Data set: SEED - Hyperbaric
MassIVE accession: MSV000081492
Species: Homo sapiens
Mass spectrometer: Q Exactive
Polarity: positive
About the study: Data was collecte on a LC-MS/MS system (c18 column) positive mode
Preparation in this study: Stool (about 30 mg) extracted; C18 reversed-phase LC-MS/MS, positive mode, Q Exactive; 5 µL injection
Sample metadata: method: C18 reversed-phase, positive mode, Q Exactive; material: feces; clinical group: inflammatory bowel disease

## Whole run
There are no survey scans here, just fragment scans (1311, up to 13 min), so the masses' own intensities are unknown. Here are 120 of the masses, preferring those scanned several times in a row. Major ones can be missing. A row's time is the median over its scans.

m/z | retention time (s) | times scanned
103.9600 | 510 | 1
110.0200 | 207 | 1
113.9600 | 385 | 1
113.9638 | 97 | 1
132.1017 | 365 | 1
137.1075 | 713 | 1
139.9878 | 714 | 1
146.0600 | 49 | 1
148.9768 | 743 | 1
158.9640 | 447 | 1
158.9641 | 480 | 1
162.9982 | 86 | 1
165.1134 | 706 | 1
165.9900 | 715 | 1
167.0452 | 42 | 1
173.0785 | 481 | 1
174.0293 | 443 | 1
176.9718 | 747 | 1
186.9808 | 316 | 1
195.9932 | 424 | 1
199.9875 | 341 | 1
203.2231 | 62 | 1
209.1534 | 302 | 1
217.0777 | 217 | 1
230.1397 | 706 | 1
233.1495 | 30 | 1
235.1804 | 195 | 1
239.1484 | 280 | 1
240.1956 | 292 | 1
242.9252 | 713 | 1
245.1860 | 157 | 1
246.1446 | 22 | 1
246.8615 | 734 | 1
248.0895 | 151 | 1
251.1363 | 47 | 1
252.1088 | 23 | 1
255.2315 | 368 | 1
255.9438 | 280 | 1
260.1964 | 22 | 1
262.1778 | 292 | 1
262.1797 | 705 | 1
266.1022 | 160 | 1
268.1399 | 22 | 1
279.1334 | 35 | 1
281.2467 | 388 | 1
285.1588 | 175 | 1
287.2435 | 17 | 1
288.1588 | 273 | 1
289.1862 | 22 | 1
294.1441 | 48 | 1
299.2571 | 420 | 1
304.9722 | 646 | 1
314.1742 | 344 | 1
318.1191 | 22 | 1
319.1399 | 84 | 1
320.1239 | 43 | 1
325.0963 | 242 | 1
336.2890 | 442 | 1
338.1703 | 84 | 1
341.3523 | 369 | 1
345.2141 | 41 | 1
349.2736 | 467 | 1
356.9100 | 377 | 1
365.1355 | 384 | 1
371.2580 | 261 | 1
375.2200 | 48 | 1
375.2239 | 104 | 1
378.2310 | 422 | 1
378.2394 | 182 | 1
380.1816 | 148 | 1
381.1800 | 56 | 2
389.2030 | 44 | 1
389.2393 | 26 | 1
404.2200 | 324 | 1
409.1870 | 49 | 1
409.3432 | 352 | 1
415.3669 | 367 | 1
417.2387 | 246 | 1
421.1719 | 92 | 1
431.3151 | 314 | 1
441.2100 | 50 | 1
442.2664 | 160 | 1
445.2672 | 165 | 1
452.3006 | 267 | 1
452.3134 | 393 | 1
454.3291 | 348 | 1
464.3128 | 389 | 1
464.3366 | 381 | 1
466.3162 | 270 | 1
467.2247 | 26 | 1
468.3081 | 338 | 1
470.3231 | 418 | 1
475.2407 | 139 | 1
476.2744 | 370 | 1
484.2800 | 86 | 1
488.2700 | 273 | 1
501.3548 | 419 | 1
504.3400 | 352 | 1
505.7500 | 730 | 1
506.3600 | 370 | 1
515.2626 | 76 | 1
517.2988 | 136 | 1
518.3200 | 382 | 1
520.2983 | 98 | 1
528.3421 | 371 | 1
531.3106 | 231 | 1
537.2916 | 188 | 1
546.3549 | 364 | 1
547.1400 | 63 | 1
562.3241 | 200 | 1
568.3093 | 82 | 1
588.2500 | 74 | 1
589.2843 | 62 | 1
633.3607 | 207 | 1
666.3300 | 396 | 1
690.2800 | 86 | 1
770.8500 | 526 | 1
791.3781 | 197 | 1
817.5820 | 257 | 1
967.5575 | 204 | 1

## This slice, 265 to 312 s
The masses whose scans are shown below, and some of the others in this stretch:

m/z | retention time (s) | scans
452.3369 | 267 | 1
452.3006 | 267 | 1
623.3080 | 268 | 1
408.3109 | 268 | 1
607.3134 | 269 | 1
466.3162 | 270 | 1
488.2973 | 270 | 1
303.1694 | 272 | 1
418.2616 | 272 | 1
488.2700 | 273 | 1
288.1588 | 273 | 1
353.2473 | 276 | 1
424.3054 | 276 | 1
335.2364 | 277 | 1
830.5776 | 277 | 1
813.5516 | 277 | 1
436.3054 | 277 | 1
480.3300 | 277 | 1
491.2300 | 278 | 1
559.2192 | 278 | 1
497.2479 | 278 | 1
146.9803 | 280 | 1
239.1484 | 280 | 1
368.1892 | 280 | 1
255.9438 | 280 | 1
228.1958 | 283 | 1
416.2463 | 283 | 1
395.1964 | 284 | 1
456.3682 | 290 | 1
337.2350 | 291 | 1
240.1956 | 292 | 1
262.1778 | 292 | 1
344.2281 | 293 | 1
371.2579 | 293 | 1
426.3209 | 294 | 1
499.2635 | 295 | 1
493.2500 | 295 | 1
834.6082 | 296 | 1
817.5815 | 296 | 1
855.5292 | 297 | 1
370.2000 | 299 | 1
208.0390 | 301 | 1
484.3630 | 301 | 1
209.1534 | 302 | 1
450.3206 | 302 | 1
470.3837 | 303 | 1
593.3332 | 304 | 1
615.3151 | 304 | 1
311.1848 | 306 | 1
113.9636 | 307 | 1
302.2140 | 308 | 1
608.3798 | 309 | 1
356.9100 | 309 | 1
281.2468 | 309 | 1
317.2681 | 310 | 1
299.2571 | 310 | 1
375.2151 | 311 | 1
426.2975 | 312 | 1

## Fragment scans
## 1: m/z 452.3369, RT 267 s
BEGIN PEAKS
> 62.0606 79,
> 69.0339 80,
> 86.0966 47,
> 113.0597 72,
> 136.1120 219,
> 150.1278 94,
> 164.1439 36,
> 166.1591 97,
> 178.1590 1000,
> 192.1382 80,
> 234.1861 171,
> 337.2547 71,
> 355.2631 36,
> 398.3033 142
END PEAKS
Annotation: Ion formula probably C26H46NO5+. Confidence 0.75.
Annotated peaks:
62.0606: C2H8NO+
69.0339: C4H5O+
86.0966: C5H12N+
113.0597: C6H9O2+
136.1120: C9H14N+
150.1278: C10H16N+
166.1591: C11H20N+
178.1590: C12H20N+
192.1382: C12H18NO+
234.1861: C15H24NO+

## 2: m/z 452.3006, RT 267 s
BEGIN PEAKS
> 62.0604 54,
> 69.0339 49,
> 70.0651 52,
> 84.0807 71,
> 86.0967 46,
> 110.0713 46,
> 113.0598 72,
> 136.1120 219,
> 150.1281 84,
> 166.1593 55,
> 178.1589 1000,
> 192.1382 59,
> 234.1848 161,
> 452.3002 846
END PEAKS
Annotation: Formula candidates: C25H42NO6+, score 0.77. If C25H42NO6+: fragment formulas: 234.1848 C15H24NO+, 192.1382 C12H18NO+, 178.1589 C12H20N+, 166.1593 C11H20N+, 150.1281 C10H16N+, 136.1120 C9H14N+, 113.0598 C6H9O2+, 86.0967 C5H12N+, 84.0807 C5H10N+, 70.0651 C4H8N+, 69.0339 C4H5O+, 62.0604 C2H8NO+.

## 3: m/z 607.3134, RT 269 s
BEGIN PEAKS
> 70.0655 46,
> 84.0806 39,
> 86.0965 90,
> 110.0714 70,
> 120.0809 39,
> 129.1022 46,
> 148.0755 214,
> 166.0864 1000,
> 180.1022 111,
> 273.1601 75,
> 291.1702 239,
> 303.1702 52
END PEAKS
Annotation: Composition C33H43N4O7+; not identified further. Confidence 0.97.
Annotated peaks:
70.0655: C4H8N+
86.0965: C5H12N+
110.0714: C5H8N3+
129.1022: C6H13N2O+
148.0755: C9H10NO+
166.0864: C9H12NO2+
180.1022: C10H14NO2+
273.1601: C16H21N2O2+
291.1702: C16H23N2O3+
303.1702: C17H23N2O3+

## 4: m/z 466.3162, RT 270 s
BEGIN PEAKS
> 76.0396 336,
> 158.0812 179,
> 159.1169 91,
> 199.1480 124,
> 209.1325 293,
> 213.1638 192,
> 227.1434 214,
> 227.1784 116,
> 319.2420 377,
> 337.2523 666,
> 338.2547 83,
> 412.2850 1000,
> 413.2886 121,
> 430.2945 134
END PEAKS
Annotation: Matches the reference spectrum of glycocholic acid. Formula C26H43NO6, ion [M+H]+, structure CC(CCC(O)=NCC(=O)O)C1CCC2C3C(O)CC4CC(O)CCC4(C)C3CC(O)C12C. Isomers are not excluded.
Annotated peaks:
76.0396: C2H6NO2+
158.0812: C7H12NO3+ from *C(C)CCC(O)=NCC(=O)O
159.1169: C12H15+
199.1480: C15H19+
209.1325: C16H17+
213.1638: C16H21+
227.1434: C16H19O+
227.1784: C17H23+
319.2420: C24H31+
337.2523: C24H33O+
412.2850: C26H38NO3+
430.2945: C26H40NO4+

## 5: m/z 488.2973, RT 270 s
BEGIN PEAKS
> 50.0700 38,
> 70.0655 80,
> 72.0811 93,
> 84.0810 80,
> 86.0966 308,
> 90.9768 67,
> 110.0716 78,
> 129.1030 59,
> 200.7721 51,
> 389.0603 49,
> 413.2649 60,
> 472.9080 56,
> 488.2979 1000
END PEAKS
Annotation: Elutes with scan 4, and together they fit one molecule, C26H43NO6, as [M+H]+ there and [M+Na]+ here. Likely glycocholic acid, CC(CCC(=O)NCC(=O)O)C1CCC2C3C(O)CC4CC(O)CCC4(C)C3CC(O)C12C or a close isomer (C26H43NO6, [M+Na]+). Another ion of the same compound would help confirm this. Confidence 0.78.
Annotated peaks:
70.0655: C4H8N+
72.0811: C4H10N+
84.0810: C5H10N+
86.0966: C5H12N+
413.2649: C24H38NaO4+
488.2979: C26H43NNaO6+ (precursor)

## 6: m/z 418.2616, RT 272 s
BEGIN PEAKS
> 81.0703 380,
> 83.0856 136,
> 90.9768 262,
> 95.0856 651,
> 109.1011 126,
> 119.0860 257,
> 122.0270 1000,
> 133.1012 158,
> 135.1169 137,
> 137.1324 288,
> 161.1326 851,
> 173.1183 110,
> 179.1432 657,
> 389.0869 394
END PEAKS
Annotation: C21H40NO5S+; most likely C21H39NO5S as [M+H]+. No structure assigned. Confidence 0.95.
Annotated peaks:
81.0703: C6H9+
83.0856: C6H11+
95.0856: C7H11+
109.1011: C8H13+
119.0860: C9H11+
122.0270: C3H8NO2S+
133.1012: C10H13+
135.1169: C10H15+
137.1324: C10H17+
161.1326: C12H17+
179.1432: C12H19O+

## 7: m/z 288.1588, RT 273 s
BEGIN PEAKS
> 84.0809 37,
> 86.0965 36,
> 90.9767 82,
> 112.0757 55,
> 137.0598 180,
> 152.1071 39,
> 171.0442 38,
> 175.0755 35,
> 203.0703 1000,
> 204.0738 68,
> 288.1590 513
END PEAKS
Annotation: Composition C17H22NO3+; not identified further. Confidence 1.00.
Annotated peaks:
112.0757: C6H10NO+
137.0598: C8H9O2+
203.0703: C12H11O3+
288.1590: C17H22NO3+ (precursor)

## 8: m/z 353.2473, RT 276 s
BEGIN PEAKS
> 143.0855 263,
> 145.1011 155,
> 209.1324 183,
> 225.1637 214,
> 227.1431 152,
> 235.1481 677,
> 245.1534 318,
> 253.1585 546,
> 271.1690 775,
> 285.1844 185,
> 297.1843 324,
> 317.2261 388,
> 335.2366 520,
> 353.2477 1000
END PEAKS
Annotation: Composition C24H33O2+; not identified further. Confidence 0.99. Likely class: Steroids and steroid derivatives.
Annotated peaks:
143.0855: C11H11+
145.1011: C11H13+
209.1324: C16H17+
225.1637: C17H21+
227.1431: C16H19O+
235.1481: C18H19+
245.1534: C16H21O2+
253.1585: C18H21O+
271.1690: C18H23O2+
285.1844: C19H25O2+
297.1843: C20H25O2+
317.2261: C24H29+
335.2366: C24H31O+
353.2477: C24H33O2+ (precursor)

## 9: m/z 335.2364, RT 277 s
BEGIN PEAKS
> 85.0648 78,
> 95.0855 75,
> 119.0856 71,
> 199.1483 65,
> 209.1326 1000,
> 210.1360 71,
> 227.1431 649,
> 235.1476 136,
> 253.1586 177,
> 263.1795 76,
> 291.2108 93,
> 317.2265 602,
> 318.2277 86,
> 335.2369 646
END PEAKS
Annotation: Ion formula probably C24H31O+. Confidence 0.85.
Annotated peaks:
85.0648: C5H9O+
95.0855: C7H11+
119.0856: C9H11+
199.1483: C15H19+
209.1326: C16H17+
227.1431: C16H19O+
235.1476: C18H19+
253.1586: C18H21O+
263.1795: C20H23+
291.2108: C22H27+
317.2265: C24H29+
335.2369: C24H31O+ (precursor)

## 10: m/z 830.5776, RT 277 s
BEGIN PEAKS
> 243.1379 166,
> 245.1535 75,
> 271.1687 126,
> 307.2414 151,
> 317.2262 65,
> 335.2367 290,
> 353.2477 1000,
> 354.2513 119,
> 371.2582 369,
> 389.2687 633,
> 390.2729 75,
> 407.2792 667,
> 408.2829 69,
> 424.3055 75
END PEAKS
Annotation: Tentatively 7-Ketodeoxycholic acid, CC(CCC(=O)O)C1CCC2C3C(=O)CC4CC(O)CCC4(C)C3CC(O)C12C (C24H38O5, [2M+NH4]+). Another ion of the same compound would help confirm this. Confidence 0.61.
Annotated peaks:
243.1379: C16H19O2+
245.1535: C16H21O2+
271.1687: C18H23O2+
307.2414: C23H31+
317.2262: C24H29+
335.2367: C24H31O+
353.2477: C24H33O2+
371.2582: C24H35O3+
389.2687: C24H37O4+
407.2792: C24H39O5+
424.3055: C24H42NO5+

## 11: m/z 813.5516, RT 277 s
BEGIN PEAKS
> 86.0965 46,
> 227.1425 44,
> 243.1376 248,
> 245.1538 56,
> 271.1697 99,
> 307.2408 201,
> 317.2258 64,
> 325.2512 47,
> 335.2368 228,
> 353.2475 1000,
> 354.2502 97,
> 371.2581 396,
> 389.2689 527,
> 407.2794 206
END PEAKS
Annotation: Appears at about the same time as scan 10, and together they fit one molecule, C24H38O5, as [2M+NH4]+ there and [2M+H]+ here. That would make the ion C48H77O10+.
Annotated peaks:
227.1425: C16H19O+
243.1376: C16H19O2+
245.1538: C16H21O2+
271.1697: C18H23O2+
307.2408: C23H31+
317.2258: C24H29+
325.2512: C23H33O+
335.2368: C24H31O+
353.2475: C24H33O2+
371.2581: C24H35O3+
389.2689: C24H37O4+
407.2794: C24H39O5+

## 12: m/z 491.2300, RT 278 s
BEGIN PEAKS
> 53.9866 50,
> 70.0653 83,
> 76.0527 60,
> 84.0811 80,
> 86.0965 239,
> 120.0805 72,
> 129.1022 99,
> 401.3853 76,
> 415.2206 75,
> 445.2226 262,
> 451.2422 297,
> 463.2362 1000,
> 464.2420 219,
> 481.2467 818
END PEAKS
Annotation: Neutral losses: CO to 463.2362. Small ions: 129.1022 C6H13N2O+, 120.0805 C8H10N+, 86.0965 C5H12N+, 84.0811 C5H10N+, 70.0653 C4H8N+.

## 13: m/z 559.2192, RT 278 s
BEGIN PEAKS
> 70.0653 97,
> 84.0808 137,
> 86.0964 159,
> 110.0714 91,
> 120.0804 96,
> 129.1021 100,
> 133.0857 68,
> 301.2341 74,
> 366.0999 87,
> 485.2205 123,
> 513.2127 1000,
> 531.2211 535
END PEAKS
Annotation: Neutral losses: CH2O2 to 513.2127, C2H2O3 to 485.2205. Small ions: 129.1021 C6H13N2O+, 120.0804 C8H10N+, 110.0714 C5H8N3+, 86.0964 C5H12N+, 84.0808 C5H10N+, 70.0653 C4H8N+.

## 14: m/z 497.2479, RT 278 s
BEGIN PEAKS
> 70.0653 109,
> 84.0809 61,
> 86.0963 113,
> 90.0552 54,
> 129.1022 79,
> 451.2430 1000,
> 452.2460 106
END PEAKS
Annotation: Formula candidates: C24H37N2O9+, score 0.66. Top candidate: [M+H]+ of C24H36N2O9. If C24H37N2O9+: assigned ions: 451.2430 C23H35N2O7+, 129.1022 C6H13N2O+, 90.0552 C3H8NO2+, 86.0963 C5H12N+, 84.0809 C5H10N+, 70.0653 C4H8N+. Neutral losses: CH2O2 to 451.2430.

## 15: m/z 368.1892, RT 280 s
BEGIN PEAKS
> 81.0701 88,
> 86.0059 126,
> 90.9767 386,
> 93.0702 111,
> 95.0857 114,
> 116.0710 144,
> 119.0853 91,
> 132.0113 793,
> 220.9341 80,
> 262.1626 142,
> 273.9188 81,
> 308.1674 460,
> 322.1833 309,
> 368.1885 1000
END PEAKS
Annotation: C19H30NO4S+; most likely C19H29NO4S as [M+H]+. No structure assigned. This scan alone may not settle the call. Confidence 0.84.
Annotated peaks:
81.0701: C6H9+
86.0059: C3H4NS+
93.0702: C7H9+
95.0857: C7H11+
116.0710: C5H10NO2+
119.0853: C9H11+
132.0113: C4H6NO2S+
262.1626: C16H24NS+
308.1674: C17H26NO2S+
322.1833: C18H28NO2S+
368.1885: C19H30NO4S+ (precursor)

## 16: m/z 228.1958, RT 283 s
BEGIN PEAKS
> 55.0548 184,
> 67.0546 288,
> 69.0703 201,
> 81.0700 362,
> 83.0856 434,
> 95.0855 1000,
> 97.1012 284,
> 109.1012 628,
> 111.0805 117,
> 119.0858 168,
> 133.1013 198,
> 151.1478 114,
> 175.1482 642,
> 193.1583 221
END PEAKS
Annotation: Composition C13H26NO2+; not identified further. Confidence 1.00.
Annotated peaks:
55.0548: C4H7+
67.0546: C5H7+
69.0703: C5H9+
81.0700: C6H9+
83.0856: C6H11+
95.0855: C7H11+
97.1012: C7H13+
109.1012: C8H13+
111.0805: C7H11O+
119.0858: C9H11+
133.1013: C10H13+
151.1478: C11H19+
175.1482: C13H19+
193.1583: C13H21O+

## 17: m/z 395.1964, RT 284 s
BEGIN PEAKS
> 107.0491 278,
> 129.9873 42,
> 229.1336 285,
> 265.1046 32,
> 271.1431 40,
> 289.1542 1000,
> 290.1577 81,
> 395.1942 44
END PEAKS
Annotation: C23H27N2O4+; most likely C23H26N2O4 as [M+H]+. No structure assigned. Confidence 0.97.
Annotated peaks:
107.0491: C7H7O+
229.1336: C14H17N2O+
271.1431: C16H19N2O2+
289.1542: C16H21N2O3+
395.1942: C23H27N2O4+ (precursor)

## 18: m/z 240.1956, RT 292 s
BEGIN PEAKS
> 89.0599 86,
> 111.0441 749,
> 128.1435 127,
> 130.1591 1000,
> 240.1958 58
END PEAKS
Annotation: C14H26NO2+; most likely C14H25NO2 as [M+H]+. No structure assigned. Confidence 0.92.
Candidates for C14H25NO2 [M+H]+, with the chance of each:
[5-[(octylamino)methyl]furan-2-yl]methanol, CCCCCCCCNCc1ccc(CO)o1 (0.45)
[5-[(dibutylamino)methyl]furan-2-yl]methanol, CCCCN(CCCC)Cc1ccc(CO)o1 (0.24)
[5-[[bis(2-methylpropyl)amino]methyl]furan-2-yl]methanol, CC(C)CN(Cc1ccc(CO)o1)CC(C)C (0.04)
none of these (0.27)
Annotated peaks:
111.0441: C6H7O2+
128.1435: C8H18N+
130.1591: C8H20N+
240.1958: C14H26NO2+ (precursor)

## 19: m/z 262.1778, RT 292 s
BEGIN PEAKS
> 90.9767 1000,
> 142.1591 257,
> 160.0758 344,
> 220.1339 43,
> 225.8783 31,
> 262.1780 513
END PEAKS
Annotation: Appears at about the same time as scan 18, and the two masses fit one molecule, C14H25NO2, as [M+H]+ there and [M+Na]+ here. So this ion is probably C14H25NNaO2+.

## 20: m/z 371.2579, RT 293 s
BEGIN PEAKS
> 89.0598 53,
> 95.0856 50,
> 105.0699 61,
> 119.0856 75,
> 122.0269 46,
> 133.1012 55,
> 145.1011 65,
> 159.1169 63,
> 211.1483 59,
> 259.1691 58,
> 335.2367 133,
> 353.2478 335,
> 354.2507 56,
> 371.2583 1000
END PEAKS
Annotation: Composition C24H35O3+; not identified further. Confidence 1.00. Likely class: Steroids and steroid derivatives.
Annotated peaks:
95.0856: C7H11+
105.0699: C8H9+
119.0856: C9H11+
133.1012: C10H13+
145.1011: C11H13+
159.1169: C12H15+
211.1483: C16H19+
259.1691: C17H23O2+
335.2367: C24H31O+
353.2478: C24H33O2+
371.2583: C24H35O3+ (precursor)

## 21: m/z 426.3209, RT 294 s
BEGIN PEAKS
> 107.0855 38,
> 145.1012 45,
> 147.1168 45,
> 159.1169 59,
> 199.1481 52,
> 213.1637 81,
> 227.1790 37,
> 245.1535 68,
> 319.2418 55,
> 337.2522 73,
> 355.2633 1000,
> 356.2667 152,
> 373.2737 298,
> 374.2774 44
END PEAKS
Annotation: Level 2: cholic acid | C24H40O5 | [M+NH4]+ | CC(CCC(=O)O)C1CCC2C3C(O)CC4CC(O)CCC4(C)C3CC(O)C12C.
Annotated peaks:
107.0855: C8H11+
145.1012: C11H13+
147.1168: C11H15+
159.1169: C12H15+
199.1481: C15H19+
213.1637: C16H21+
227.1790: C17H23+
337.2522: C24H33O+
355.2633: C24H35O2+
373.2737: C24H37O3+

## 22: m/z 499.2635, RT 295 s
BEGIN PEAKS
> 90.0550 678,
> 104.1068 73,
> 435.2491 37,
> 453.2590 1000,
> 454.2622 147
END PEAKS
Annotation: Neutral losses: CH2O2 to 453.2590. Small ions: 104.1068 C5H14NO+, 90.0550 C3H8NO2+.

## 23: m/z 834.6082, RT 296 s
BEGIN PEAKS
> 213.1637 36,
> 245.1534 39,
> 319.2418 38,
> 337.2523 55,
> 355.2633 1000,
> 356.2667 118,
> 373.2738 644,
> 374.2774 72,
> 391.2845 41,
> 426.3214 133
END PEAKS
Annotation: Appears at about the same time as scan 21, and together they fit one molecule, C24H40O5, as [M+NH4]+ there and [2M+NH4]+ here. That would make the ion C48H84NO10+.
Annotated peaks:
337.2523: C24H33O+
355.2633: C24H35O2+
373.2738: C24H37O3+
391.2845: C24H39O4+
426.3214: C24H44NO5+

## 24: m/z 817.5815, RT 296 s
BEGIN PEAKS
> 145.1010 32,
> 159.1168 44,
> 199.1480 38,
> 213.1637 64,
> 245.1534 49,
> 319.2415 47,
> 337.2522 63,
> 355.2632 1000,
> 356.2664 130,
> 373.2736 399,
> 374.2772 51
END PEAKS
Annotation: Appears at about the same time as scan 21, and the two masses fit one molecule, C24H40O5, as [M+NH4]+ there and [2M+H]+ here. So this ion is probably C48H81O10+.
Annotated peaks:
159.1168: C12H15+
213.1637: C16H21+
245.1534: C16H21O2+
319.2415: C24H31+
337.2522: C24H33O+
355.2632: C24H35O2+
373.2736: C24H37O3+

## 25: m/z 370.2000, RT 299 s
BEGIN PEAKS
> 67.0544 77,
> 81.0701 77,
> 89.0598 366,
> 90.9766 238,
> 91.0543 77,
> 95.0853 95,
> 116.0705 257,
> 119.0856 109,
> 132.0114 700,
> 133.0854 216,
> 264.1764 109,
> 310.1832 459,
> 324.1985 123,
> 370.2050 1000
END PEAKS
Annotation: Small ions: 119.0856 C9H11+, 116.0705 C5H10NO2+, 95.0853 C7H11+, 91.0543 C7H7+, 89.0598 C4H9O2+, 81.0701 C6H9+, 67.0544 C5H7+.

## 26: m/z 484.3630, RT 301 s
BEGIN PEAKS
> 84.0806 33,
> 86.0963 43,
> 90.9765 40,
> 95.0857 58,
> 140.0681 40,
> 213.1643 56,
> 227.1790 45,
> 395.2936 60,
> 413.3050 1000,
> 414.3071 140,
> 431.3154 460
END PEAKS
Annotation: C27H50NO6+; most likely C27H46O6 as [M+NH4]+. No structure assigned. Confidence 0.93. Likely class: Steroids and steroid derivatives.
Candidates for C27H46O6 [M+NH4]+, with the chance of each:
CC(CCC(O)C(C)C(=O)O)C1CCC2C3C(O)CC4CC(O)CCC4(C)C3CC(O)C12C (0.24)
CC(CCCC(CO)C(=O)O)C1CCC2C3C(O)CC4CC(O)CCC4(C)C3CC(O)C12C (0.13)
CC(CC(O)CC(C)C1CCC2C3C(O)CC4CC(O)CCC4(C)C3CC(O)C12C)C(=O)O (0.04)
CC(CCCC(C)C1CCC2C3C(O)CC4CC(O)C(O)CC4(C)C3CC(O)C12C)C(=O)O (0.03)
none of these (0.56)
Annotated peaks:
95.0857: C7H11+
213.1643: C16H21+
227.1790: C17H23+
395.2936: C27H39O2+
413.3050: C27H41O3+
431.3154: C27H43O4+

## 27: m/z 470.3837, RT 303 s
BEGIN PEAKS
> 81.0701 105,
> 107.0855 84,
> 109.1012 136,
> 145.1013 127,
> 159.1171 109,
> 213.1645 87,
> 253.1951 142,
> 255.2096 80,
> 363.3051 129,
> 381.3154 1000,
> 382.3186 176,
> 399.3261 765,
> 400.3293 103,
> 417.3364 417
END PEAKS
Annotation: C27H52NO5+; most likely C27H48O5 as [M+NH4]+. No structure assigned. Confidence 0.99. Likely class: Steroids and steroid derivatives.
Candidates for C27H48O5 [M+NH4]+, with the chance of each:
5beta-Bufol, CC(CCCC(C)(O)CO)C1CCC2C3C(O)CC4CC(O)CCC4(C)C3CC(O)C12C (0.14)
5b-Cholestane-3a,7a,12a,24,25-pentol, CC(CCC(O)C(C)(C)O)C1CCC2C3C(O)CC4CC(O)CCC4(C)C3CC(O)C12C (0.08)
5b-Cholestane-3a,7a,12a,23R,25-pentol, CC(CC(O)CC(C)(C)O)C1CCC2C3C(O)CC4CC(O)CCC4(C)C3CC(O)C12C (0.05)
5beta-cholestane-3alpha,7alpha,12alpha,24,26-pentol, CC(CO)C(O)CCC(C)C1CCC2C3C(O)CC4CC(O)CCC4(C)C3CC(O)C12C (0.04)
none of these (0.69)
Annotated peaks:
81.0701: C6H9+
107.0855: C8H11+
109.1012: C8H13+
145.1013: C11H13+
159.1171: C12H15+
213.1645: C16H21+
253.1951: C19H25+
255.2096: C19H27+
381.3154: C27H41O+
399.3261: C27H43O2+
417.3364: C27H45O3+

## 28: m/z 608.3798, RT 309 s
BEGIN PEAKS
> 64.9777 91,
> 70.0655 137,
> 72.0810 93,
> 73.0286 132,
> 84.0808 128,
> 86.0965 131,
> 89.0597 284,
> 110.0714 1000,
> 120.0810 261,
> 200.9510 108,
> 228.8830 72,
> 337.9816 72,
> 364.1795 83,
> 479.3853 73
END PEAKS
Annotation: Small ions: 120.0810 C8H10N+, 110.0714 C5H8N3+, 89.0597 C4H9O2+, 86.0965 C5H12N+, 84.0808 C5H10N+, 73.0286 C3H5O2+, 72.0810 C4H10N+, 70.0655 C4H8N+.

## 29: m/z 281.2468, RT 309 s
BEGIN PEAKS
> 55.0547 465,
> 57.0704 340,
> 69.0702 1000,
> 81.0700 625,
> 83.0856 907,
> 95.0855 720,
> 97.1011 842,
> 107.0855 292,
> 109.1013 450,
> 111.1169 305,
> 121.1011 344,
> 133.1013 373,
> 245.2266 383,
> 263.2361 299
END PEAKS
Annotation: Composition C18H33O2+; not identified further. Confidence 1.00. Likely class: Fatty Acyls.
Annotated peaks:
55.0547: C4H7+
57.0704: C4H9+
69.0702: C5H9+
81.0700: C6H9+
83.0856: C6H11+
95.0855: C7H11+
97.1011: C7H13+
107.0855: C8H11+
109.1013: C8H13+
111.1169: C8H15+
121.1011: C9H13+
133.1013: C10H13+
245.2266: C18H29+
263.2361: C18H31O+

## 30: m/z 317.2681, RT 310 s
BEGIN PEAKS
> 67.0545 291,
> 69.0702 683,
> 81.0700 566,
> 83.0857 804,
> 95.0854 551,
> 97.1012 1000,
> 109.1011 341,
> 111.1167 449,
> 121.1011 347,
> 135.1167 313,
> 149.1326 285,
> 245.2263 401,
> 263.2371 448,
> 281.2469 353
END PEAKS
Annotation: Likely 9,10-Dihydroxystearic acid, CCCCCCCCC(O)C(O)CCCCCCCC(=O)O or a close isomer (C18H36O4, [M+H]+). Confidence 0.84.
Annotated peaks:
67.0545: C5H7+
69.0702: C5H9+
81.0700: C6H9+
83.0857: C6H11+
95.0854: C7H11+
97.1012: C7H13+
109.1011: C8H13+
111.1167: C8H15+
121.1011: C9H13+
135.1167: C10H15+
149.1326: C11H17+
245.2263: C18H29+
263.2371: C18H31O+
281.2469: C18H33O2+

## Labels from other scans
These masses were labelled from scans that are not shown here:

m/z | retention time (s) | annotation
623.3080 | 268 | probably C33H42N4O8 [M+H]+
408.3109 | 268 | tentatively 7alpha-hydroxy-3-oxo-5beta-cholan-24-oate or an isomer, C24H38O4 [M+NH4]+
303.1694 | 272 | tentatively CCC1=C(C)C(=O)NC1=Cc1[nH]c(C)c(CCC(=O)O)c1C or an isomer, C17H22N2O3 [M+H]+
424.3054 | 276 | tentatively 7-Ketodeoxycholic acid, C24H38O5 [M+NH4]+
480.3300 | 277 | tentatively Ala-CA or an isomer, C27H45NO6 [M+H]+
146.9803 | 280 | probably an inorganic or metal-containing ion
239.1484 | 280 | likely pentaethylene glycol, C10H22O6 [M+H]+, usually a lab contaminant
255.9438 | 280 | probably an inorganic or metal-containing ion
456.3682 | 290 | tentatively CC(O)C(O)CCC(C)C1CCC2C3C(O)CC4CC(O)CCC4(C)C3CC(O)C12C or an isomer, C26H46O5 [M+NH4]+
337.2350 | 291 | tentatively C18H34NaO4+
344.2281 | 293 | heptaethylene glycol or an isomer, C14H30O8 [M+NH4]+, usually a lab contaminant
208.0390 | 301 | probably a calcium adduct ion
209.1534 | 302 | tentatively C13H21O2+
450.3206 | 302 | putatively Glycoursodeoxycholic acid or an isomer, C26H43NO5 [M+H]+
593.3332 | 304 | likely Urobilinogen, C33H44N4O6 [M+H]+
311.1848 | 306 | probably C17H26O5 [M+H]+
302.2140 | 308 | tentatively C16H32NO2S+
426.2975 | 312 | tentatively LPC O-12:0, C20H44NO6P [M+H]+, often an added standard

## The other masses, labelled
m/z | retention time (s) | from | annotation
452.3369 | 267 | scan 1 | tentatively C26H46NO5+
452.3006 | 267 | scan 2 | unknown
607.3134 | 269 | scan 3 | C33H43N4O7+
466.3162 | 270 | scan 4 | putatively glycocholic acid, C26H43NO6 [M+H]+
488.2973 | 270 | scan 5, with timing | probably [M+Na]+ of the molecule that gives 466.3162 (putatively glycocholic acid)
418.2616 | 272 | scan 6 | probably C21H39NO5S [M+H]+
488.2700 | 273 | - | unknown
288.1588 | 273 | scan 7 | C17H22NO3+
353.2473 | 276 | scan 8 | C24H33O2+
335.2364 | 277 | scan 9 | tentatively C24H31O+
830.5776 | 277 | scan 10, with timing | probably [2M+NH4]+ of the molecule that gives 424.3054 (tentatively 7-Ketodeoxycholic acid)
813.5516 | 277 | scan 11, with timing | probably [2M+H]+ of the molecule that gives 424.3054 (tentatively 7-Ketodeoxycholic acid)
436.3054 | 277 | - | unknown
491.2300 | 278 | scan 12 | unknown
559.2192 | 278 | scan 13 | unknown
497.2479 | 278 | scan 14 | unknown
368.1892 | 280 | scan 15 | probably C19H29NO4S [M+H]+
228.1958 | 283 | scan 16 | C13H26NO2+
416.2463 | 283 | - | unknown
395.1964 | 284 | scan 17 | probably C23H26N2O4 [M+H]+
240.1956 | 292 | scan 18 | probably C14H25NO2 [M+H]+
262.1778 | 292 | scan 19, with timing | probably [M+Na]+ of the molecule that gives 240.1956 (C14H25NO2)
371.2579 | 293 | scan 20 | C24H35O3+
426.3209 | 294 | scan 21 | putatively cholic acid, C24H40O5 [M+NH4]+
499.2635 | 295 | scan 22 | unknown
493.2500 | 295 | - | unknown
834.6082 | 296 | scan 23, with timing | probably [2M+NH4]+ of the molecule that gives 426.3209 (putatively cholic acid)
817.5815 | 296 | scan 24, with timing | probably [2M+H]+ of the molecule that gives 426.3209 (putatively cholic acid)
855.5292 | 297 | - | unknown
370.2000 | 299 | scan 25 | unknown
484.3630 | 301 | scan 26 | probably C27H46O6 [M+NH4]+
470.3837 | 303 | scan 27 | probably C27H48O5 [M+NH4]+
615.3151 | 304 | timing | probably [M+Na]+ of the molecule that gives 593.3332 (likely Urobilinogen)
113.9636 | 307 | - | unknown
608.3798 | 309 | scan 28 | unknown
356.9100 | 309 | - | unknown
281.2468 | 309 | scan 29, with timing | probably [M+H-2H2O]+ of the molecule that gives 317.2681 (likely 9,10-Dihydroxystearic acid or an isomer)
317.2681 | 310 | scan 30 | likely 9,10-Dihydroxystearic acid or an isomer, C18H36O4 [M+H]+
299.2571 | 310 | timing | probably [M+H-H2O]+ of the molecule that gives 317.2681 (likely 9,10-Dihydroxystearic acid or an isomer)
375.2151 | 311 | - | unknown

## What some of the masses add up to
- At 270 s, 2 masses probably come from one molecule, putatively glycocholic acid (C26H43NO6): 466.3162 [M+H]+ and 488.2973 [M+Na]+.
- At 276 s, 3 masses probably come from one molecule, tentatively 7-Ketodeoxycholic acid (C24H38O5): 424.3054 [M+NH4]+, 813.5516 [2M+H]+ and 830.5776 [2M+NH4]+.
- At 292 s, 2 masses probably come from one molecule, C14H25NO2: 240.1956 [M+H]+ and 262.1778 [M+Na]+.
- At 294 s, 3 masses probably come from one molecule, putatively cholic acid (C24H40O5): 426.3209 [M+NH4]+, 817.5815 [2M+H]+ and 834.6082 [2M+NH4]+.
- At 304 s, 2 masses probably come from one molecule, likely Urobilinogen (C33H44N4O6): 593.3332 [M+H]+ and 615.3151 [M+Na]+.
- At 310 s, 3 masses probably come from one molecule, likely 9,10-Dihydroxystearic acid or an isomer (C18H36O4): 317.2681 [M+H]+, 299.2571 [M+H-H2O]+ and 281.2468 [M+H-2H2O]+.